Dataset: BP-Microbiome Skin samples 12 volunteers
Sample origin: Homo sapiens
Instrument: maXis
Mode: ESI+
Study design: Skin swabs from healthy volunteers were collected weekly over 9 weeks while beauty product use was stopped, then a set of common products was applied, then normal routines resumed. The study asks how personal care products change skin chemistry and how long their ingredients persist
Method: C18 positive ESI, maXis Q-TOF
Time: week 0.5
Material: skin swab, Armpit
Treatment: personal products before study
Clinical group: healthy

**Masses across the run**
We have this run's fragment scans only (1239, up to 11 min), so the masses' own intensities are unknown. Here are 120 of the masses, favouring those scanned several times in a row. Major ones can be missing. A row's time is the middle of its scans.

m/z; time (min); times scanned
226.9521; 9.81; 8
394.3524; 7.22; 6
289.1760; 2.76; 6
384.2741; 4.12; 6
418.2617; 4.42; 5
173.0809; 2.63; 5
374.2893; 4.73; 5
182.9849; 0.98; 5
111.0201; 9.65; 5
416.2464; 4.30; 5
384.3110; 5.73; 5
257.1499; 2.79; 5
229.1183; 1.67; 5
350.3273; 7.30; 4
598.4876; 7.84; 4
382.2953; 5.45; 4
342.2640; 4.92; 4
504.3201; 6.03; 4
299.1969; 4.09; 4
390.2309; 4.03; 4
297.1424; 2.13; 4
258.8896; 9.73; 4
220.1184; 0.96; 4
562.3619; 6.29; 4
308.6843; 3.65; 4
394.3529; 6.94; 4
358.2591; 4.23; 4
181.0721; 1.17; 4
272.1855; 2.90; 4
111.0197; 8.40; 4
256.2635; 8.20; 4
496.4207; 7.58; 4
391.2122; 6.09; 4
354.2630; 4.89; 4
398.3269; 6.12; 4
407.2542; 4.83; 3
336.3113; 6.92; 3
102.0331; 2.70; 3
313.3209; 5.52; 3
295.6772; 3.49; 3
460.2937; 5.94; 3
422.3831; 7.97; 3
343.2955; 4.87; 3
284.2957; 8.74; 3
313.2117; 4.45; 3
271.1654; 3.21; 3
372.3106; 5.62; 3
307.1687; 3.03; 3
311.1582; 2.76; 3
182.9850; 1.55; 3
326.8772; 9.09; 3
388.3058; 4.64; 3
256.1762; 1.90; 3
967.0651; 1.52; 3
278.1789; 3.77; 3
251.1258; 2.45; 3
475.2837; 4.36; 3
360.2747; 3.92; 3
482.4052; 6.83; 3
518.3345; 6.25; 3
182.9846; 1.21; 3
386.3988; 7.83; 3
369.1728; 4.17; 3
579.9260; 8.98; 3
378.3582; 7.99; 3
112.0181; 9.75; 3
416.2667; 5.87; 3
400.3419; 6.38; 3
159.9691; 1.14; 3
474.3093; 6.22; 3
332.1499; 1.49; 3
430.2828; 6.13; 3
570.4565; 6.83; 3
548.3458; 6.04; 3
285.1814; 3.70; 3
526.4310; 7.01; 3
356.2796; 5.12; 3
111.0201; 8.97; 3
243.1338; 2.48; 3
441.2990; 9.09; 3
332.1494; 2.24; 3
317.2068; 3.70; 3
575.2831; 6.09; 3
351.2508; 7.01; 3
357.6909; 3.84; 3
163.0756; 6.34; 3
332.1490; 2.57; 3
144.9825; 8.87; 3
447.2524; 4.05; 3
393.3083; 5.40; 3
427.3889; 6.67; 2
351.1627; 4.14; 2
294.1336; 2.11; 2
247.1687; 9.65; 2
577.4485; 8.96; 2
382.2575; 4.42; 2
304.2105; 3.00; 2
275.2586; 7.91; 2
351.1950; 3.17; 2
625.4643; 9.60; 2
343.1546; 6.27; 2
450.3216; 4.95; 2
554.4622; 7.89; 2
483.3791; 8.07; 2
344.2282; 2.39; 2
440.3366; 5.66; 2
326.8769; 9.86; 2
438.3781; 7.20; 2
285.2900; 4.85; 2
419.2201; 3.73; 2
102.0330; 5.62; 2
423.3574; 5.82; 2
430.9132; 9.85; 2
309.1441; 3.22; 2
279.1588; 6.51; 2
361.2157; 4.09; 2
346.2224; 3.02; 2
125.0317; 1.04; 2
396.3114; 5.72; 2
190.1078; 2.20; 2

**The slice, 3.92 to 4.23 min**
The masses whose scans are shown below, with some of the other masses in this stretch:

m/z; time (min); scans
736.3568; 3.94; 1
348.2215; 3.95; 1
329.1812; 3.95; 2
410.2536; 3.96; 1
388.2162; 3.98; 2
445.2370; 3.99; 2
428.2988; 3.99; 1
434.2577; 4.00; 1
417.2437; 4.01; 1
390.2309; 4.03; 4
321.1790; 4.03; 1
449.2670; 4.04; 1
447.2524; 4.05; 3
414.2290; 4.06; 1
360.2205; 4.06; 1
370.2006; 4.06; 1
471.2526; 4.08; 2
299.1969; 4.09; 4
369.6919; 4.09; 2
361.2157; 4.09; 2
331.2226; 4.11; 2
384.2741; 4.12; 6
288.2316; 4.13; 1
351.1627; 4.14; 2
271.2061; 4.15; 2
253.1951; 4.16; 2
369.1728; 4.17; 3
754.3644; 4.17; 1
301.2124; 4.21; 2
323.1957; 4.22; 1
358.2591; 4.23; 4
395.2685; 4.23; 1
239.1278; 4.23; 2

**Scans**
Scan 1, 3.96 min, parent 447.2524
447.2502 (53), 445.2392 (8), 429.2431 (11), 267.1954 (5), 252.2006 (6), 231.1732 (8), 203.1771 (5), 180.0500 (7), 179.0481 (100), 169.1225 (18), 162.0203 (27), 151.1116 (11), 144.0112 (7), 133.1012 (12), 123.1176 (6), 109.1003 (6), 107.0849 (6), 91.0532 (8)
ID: C21H39N2O6S+; most likely C21H38N2O6S as [M+H]+. No structure assigned. Confidence 0.83. Class: Carboxylic acids and derivatives. This scan alone may not settle the call.
Assigned peaks:
  m/z 91.0532 C7H7+
  m/z 107.0849 C8H11+
  m/z 109.1003 C8H13+
  m/z 123.1176 C9H15+
  m/z 133.1012 C10H13+
  m/z 144.0112 C5H6NO2S+
  m/z 151.1116 C10H15O+
  m/z 162.0203 C5H8NO3S+
  m/z 169.1225 C10H17O2+
  m/z 231.1732 C16H23O+
  m/z 267.1954 C16H27O3+ (loss of C5H12N2O3S)
  m/z 429.2431 C21H37N2O5S+ (loss of H2O)
  m/z 447.2502 C21H39N2O6S+ (precursor)

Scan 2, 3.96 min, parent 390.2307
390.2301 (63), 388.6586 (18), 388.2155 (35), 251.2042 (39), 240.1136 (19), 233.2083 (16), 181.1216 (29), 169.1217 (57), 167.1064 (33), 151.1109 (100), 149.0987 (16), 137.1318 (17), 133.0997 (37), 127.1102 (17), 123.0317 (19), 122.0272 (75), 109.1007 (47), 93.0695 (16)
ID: Best ion formula, uncertain: C19H36NO5S+. This scan alone may not settle the call. Confidence 0.69.
Assigned peaks:
  m/z 93.0695 C7H9+
  m/z 109.1007 C8H13+
  m/z 122.0272 C3H8NO2S+
  m/z 127.1102 C8H15O+
  m/z 133.0997 C10H13+
  m/z 137.1318 C10H17+
  m/z 149.0987 C7H17OS+
  m/z 151.1109 C10H15O+
  m/z 167.1064 C10H15O2+
  m/z 169.1217 C10H17O2+
  m/z 181.1216 C11H17O2+
  m/z 390.2301 C19H36NO5S+ (precursor)

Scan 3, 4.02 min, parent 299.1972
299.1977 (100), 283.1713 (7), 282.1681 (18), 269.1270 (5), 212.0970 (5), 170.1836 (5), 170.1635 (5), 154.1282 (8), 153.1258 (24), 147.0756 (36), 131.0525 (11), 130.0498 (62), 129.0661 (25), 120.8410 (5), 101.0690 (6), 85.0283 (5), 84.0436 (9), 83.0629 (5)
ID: C15H27N2O4+; most likely C15H26N2O4 as [M+H]+. No structure assigned. Confidence 0.92. Class: Carboxylic acids and derivatives.
Assigned peaks:
  m/z 84.0436 C4H6NO+
  m/z 85.0283 C4H5O2+
  m/z 129.0661 C5H9N2O2+ (loss of C10H18O2)
  m/z 130.0498 C5H8NO3+ (loss of C10H19NO)
  m/z 147.0756 C5H11N2O3+ (loss of C10H16O)
  m/z 153.1258 C10H17O+ (loss of C5H10N2O3)
  m/z 282.1681 C15H24NO4+ (loss of NH3)
  m/z 299.1977 C15H27N2O4+ (precursor)

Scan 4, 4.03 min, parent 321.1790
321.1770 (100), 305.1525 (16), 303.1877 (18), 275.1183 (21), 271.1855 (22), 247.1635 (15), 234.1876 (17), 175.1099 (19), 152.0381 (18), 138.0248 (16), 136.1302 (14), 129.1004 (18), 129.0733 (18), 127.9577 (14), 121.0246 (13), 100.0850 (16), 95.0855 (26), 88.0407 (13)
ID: Elutes with scan 3, and together they fit one molecule, C15H26N2O4, as [M+H]+ there and [M+Na]+ here. So this ion is probably C15H26N2NaO4+.

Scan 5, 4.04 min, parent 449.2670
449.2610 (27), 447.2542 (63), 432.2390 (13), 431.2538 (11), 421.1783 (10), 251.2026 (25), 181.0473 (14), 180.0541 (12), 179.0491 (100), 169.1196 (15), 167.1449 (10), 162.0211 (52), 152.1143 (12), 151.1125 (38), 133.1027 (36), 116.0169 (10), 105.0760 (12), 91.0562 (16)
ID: Neutral losses: NH3 to 432.2390, H2O to 431.2538.

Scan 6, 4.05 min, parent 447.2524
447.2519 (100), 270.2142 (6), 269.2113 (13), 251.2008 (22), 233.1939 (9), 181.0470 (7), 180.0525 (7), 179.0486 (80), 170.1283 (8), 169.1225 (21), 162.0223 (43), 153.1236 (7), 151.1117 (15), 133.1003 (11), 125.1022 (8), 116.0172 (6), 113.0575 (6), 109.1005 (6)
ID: C21H39N2O6S+; most likely C21H38N2O6S as [M+H]+. No structure assigned. Confidence 0.87. Class: Carboxylic acids and derivatives. This scan alone may not settle the call.
Assigned peaks:
  m/z 109.1005 C8H13+
  m/z 116.0172 C4H6NOS+
  m/z 133.1003 C10H13+
  m/z 151.1117 C10H15O+
  m/z 162.0223 C5H8NO3S+
  m/z 169.1225 C10H17O2+
  m/z 181.0470 C4H9N2O6+
  m/z 233.1939 C13H29OS+
  m/z 251.2008 C16H27O2+ (loss of C5H12N2O4S)
  m/z 269.2113 C16H29O3+ (loss of C5H10N2O3S)
  m/z 447.2519 C21H39N2O6S+ (precursor)

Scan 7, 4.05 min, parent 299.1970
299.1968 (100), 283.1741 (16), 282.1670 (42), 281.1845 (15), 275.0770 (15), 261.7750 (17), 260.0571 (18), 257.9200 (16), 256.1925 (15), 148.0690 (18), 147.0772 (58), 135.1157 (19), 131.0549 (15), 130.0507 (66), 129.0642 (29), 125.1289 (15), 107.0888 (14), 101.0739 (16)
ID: C15H27N2O4+; most likely C15H26N2O4 as [M+H]+. No structure assigned.

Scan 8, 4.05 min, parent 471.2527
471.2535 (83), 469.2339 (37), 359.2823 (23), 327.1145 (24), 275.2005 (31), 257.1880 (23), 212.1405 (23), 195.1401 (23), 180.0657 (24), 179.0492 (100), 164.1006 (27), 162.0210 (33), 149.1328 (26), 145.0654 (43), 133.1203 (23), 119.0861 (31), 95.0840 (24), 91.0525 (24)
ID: Low-mass fragments fit 149.1328 C11H17+, 119.0861 C9H11+.

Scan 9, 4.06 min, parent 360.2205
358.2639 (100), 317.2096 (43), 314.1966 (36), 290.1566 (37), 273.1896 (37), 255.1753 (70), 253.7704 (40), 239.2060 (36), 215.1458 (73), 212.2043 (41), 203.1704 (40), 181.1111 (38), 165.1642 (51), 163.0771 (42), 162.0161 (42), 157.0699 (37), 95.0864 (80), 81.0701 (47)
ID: Low-mass fragments fit 165.1642 C12H21+, 95.0864 C7H11+, 81.0701 C6H9+.

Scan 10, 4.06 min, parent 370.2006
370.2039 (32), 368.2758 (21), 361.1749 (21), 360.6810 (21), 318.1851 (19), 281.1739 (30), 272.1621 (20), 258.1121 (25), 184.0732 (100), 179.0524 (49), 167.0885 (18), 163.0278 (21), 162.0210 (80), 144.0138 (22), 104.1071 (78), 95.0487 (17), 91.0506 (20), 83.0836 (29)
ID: Low-mass fragments fit 104.1071 C5H14NO+.

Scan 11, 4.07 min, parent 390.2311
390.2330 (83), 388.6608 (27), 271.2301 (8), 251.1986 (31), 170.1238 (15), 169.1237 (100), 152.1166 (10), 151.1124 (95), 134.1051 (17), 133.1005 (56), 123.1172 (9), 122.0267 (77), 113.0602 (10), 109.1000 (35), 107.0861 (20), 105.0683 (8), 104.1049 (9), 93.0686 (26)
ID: C19H36NO5S+; most likely C19H35NO5S as [M+H]+. No structure assigned. This scan alone may not settle the call. Confidence 0.70.
Assigned peaks:
  m/z 93.0686 C7H9+
  m/z 105.0683 C8H9+
  m/z 107.0861 C8H11+
  m/z 109.1000 C8H13+
  m/z 113.0602 C6H9O2+
  m/z 122.0267 C3H8NO2S+
  m/z 123.1172 C9H15+
  m/z 133.1005 C10H13+
  m/z 151.1124 C10H15O+
  m/z 169.1237 C10H17O2+
  m/z 251.1986 C16H27O2+ (loss of C3H9NO3S)
  m/z 390.2330 C19H36NO5S+ (precursor)

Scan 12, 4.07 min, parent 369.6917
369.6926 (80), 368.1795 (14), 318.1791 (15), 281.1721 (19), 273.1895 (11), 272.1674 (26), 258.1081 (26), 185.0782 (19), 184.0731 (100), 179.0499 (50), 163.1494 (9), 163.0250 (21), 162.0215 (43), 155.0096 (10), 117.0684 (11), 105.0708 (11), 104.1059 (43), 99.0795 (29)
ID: Low-mass fragments fit 163.1494 C12H19+, 105.0708 C8H9+, 104.1059 C5H14NO+.

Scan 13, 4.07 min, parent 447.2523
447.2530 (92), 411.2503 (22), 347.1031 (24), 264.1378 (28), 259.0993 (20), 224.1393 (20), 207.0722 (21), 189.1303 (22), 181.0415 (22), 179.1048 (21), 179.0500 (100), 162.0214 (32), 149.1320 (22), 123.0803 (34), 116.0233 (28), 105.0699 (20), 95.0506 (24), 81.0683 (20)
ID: C21H39N2O6S+; most likely C21H38N2O6S as [M+H]+. No structure assigned. Confidence 0.87. Class: Carboxylic acids and derivatives. This scan alone may not settle the call.
Assigned peaks:
  m/z 105.0699 C8H9+
  m/z 123.0803 C8H11O+
  m/z 149.1320 C11H17+
  m/z 162.0214 C5H8NO3S+
  m/z 179.0500 C13H7O+
  m/z 181.0415 C8H9N2OS+
  m/z 189.1303 C10H21OS+
  m/z 259.0993 C12H19O4S+ (loss of C9H20N2O2)
  m/z 447.2530 C21H39N2O6S+ (precursor)

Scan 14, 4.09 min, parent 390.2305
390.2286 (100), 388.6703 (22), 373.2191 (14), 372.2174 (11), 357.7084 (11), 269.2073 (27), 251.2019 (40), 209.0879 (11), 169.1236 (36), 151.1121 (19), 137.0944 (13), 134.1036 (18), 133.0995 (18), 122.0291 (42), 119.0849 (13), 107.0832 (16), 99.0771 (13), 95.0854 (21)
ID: Best ion formula, uncertain: C19H36NO5S+. This scan alone may not settle the call.

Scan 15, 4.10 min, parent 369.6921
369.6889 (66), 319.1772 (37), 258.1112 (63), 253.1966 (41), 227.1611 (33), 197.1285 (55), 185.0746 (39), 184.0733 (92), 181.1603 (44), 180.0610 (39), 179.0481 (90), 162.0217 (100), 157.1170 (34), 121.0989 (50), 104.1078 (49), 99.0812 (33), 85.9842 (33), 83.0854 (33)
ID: Low-mass fragments fit 104.1078 C5H14NO+, 83.0854 C6H11+.

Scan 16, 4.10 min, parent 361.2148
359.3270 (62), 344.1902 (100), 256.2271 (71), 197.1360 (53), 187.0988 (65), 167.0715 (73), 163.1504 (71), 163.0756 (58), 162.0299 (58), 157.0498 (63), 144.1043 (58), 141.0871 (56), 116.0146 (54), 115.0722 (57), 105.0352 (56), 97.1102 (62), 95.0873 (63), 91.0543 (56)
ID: Low-mass fragments fit 91.0543 C7H7+.

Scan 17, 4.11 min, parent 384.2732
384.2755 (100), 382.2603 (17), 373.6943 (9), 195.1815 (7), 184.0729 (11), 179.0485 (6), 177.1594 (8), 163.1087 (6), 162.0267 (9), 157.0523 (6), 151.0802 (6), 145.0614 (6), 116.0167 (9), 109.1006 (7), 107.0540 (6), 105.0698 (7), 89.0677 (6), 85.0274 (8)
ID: Low-mass fragments fit 105.0698 C8H9+.

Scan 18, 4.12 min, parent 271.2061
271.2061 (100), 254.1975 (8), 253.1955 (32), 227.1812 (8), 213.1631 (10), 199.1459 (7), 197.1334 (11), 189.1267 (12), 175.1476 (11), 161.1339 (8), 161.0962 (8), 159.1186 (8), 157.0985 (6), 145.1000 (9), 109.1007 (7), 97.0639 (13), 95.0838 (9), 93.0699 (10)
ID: The ion is C19H27O+. Confidence 1.00. Class: Steroids and steroid derivatives.
Assigned peaks:
  m/z 93.0699 C7H9+ (loss of C12H18O)
  m/z 97.0639 C6H9O+ (loss of C13H18)
  m/z 109.1007 C8H13+ (loss of C11H14O)
  m/z 145.1000 C11H13+ (loss of C8H14O)
  m/z 161.0962 C11H13O+ (loss of C8H14)
  m/z 175.1476 C13H19+ (loss of C6H8O)
  m/z 189.1267 C13H17O+ (loss of C6H10)
  m/z 197.1334 C15H17+ (loss of C4H10O)
  m/z 213.1631 C16H21+ (loss of C3H6O)
  m/z 227.1812 C17H23+ (loss of C2H4O)
  m/z 253.1955 C19H25+ (loss of H2O)
  m/z 271.2061 C19H27O+ (precursor)

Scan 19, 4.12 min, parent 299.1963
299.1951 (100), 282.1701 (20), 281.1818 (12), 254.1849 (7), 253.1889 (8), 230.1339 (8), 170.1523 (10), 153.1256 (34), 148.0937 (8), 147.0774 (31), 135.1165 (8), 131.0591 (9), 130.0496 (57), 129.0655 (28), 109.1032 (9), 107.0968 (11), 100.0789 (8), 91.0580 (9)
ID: C15H27N2O4+; most likely C15H26N2O4 as [M+H]+. No structure assigned. Confidence 0.92. Class: Carboxylic acids and derivatives.
Assigned peaks:
  m/z 129.0655 C5H9N2O2+ (loss of C10H18O2)
  m/z 130.0496 C5H8NO3+ (loss of C10H19NO)
  m/z 131.0591 C8H7N2+
  m/z 135.1165 C10H15+ (loss of C5H12N2O4)
  m/z 147.0774 C5H11N2O3+ (loss of C10H16O)
  m/z 170.1523 C10H20NO+ (loss of C5H7NO3)
  m/z 253.1889 C14H25N2O2+ (loss of CH2O2)
  m/z 282.1701 C15H24NO4+ (loss of NH3)
  m/z 299.1951 C15H27N2O4+ (precursor)

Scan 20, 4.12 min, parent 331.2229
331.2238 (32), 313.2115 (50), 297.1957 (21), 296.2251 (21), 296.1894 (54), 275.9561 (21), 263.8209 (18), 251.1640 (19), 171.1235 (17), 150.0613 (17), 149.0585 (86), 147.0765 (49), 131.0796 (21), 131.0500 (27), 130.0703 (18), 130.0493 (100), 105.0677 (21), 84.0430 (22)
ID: C16H31N2O5+; most likely C16H30N2O5 as [M+H]+. No structure assigned. Confidence 0.84. Class: Carboxylic acids and derivatives.
Assigned peaks:
  m/z 84.0430 C4H6NO+
  m/z 130.0493 C5H8NO3+
  m/z 147.0765 C5H11N2O3+ (loss of C11H20O2)
  m/z 149.0585 C9H9O2+
  m/z 251.1640 C15H23O3+
  m/z 313.2115 C16H29N2O4+ (loss of H2O)
  m/z 331.2238 C16H31N2O5+ (precursor)

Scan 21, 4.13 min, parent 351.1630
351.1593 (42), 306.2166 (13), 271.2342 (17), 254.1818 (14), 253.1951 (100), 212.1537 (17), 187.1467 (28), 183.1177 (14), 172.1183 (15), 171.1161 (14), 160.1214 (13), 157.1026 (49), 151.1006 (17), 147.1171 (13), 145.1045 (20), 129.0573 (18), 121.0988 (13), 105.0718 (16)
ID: Best ion formula, uncertain: C19H27O4S+. Confidence 0.87.
Assigned peaks:
  m/z 105.0718 C5H13S+
  m/z 145.1045 C8H17S+
  m/z 147.1171 C11H15+
  m/z 171.1161 C13H15+ (loss of C6H12O4S)
  m/z 183.1177 C14H15+ (loss of C5H12O4S)
  m/z 187.1467 C14H19+ (loss of C5H8O4S)
  m/z 253.1951 C19H25+ (loss of H2O4S)
  m/z 351.1593 C19H27O4S+ (precursor)

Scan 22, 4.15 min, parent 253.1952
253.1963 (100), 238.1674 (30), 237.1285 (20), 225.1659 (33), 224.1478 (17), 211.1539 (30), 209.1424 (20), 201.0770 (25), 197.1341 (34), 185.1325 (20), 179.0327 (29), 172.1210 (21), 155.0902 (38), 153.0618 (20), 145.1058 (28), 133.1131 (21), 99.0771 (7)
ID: Best ion formula, uncertain: C19H25+. Possibly formed in the source. Much of the strong signal is not assigned to this ion.

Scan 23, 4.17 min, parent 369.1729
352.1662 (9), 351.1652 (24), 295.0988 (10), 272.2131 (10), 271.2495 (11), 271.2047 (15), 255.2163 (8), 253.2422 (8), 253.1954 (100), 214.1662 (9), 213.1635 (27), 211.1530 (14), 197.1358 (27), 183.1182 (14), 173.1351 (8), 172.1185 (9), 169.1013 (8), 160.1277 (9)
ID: Level 3: C19H28O5S | [M+H]+ | dehydroepiandrosterone sulfate or isomer | CC12CCC3C(CC=C4CC(OS(=O)(=O)O)CCC43C)C1CCC2=O. Belongs to Lipids and lipid-like molecules > Steroids and steroid derivatives.
Assigned peaks:
  m/z 169.1013 C13H13+
  m/z 173.1351 C10H21S+ (loss of C9H8O5)
  m/z 183.1182 C14H15+
  m/z 197.1358 C12H21S+ (loss of C7H8O5)
  m/z 211.1530 C13H23S+ (loss of C6H6O5)
  m/z 213.1635 C16H21+ (loss of C3H8O5S)
  m/z 271.2047 C19H27O+ (loss of H2O4S)
  m/z 295.0988 C15H19O4S+ (loss of C4H10O)
  m/z 351.1652 C19H27O4S+ (loss of H2O)

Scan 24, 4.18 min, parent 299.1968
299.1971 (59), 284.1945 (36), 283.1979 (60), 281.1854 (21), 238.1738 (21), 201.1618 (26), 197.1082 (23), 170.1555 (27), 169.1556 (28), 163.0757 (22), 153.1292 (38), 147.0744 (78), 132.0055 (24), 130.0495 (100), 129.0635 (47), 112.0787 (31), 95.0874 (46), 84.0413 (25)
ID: C15H27N2O4+; most likely C15H26N2O4 as [M+H]+. No structure assigned. Much of the strong signal is not assigned to this ion.

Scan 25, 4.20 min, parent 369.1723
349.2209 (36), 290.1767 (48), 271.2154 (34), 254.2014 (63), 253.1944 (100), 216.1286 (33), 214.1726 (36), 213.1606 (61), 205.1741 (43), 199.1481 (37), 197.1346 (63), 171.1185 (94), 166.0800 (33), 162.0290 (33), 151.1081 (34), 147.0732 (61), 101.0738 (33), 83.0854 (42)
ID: The ion is C19H29O5S+. This scan alone may not settle the call. Much of the strong signal is not assigned to this ion.

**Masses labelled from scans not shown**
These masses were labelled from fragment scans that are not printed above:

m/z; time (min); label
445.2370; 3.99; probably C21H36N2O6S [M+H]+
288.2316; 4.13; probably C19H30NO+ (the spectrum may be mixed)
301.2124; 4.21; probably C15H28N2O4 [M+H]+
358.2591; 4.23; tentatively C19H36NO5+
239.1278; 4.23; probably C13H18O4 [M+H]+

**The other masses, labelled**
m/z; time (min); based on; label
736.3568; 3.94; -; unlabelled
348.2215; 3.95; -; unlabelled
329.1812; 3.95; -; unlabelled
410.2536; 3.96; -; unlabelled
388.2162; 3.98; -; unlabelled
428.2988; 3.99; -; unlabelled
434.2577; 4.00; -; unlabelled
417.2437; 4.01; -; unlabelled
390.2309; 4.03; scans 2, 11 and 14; probably C19H35NO5S [M+H]+
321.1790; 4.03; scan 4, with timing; probably [M+Na]+ of the molecule that gives 299.1969 (C15H26N2O4)
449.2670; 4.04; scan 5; unlabelled
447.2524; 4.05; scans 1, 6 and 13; probably C21H38N2O6S [M+H]+
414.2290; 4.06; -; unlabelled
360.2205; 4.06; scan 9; unlabelled
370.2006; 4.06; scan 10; unlabelled
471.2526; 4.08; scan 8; unlabelled
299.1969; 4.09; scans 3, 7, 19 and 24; probably C15H26N2O4 [M+H]+
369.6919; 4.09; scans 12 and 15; unlabelled
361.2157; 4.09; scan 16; unlabelled
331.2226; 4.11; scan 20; probably C16H30N2O5 [M+H]+
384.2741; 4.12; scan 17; unlabelled
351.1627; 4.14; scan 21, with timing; probably [M+H-H2O]+ of the molecule that gives 369.1728 (tentatively dehydroepiandrosterone sulfate or an isomer)
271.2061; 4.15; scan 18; C19H27O+
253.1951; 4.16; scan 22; tentatively C19H25+ (the spectrum may be mixed)
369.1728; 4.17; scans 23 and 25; tentatively dehydroepiandrosterone sulfate or an isomer, C19H28O5S [M+H]+
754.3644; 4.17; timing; probably [2M+NH4]+ of the molecule that gives 369.1728 (tentatively dehydroepiandrosterone sulfate or an isomer)
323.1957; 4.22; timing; probably [M+Na]+ of the molecule that gives 301.2124 (C15H28N2O4)
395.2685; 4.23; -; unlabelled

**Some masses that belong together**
- At 4.09 min, 2 masses probably come from one molecule, C15H26N2O4: 299.1969 [M+H]+ and 321.1790 [M+Na]+.
- At 4.17 min, 3 masses probably come from one molecule, tentatively dehydroepiandrosterone sulfate or an isomer (C19H28O5S): 369.1728 [M+H]+, 351.1627 [M+H-H2O]+ and 754.3644 [2M+NH4]+.
- At 4.21 min, 2 masses probably come from one molecule, C15H28N2O4: 301.2124 [M+H]+ and 323.1957 [M+Na]+.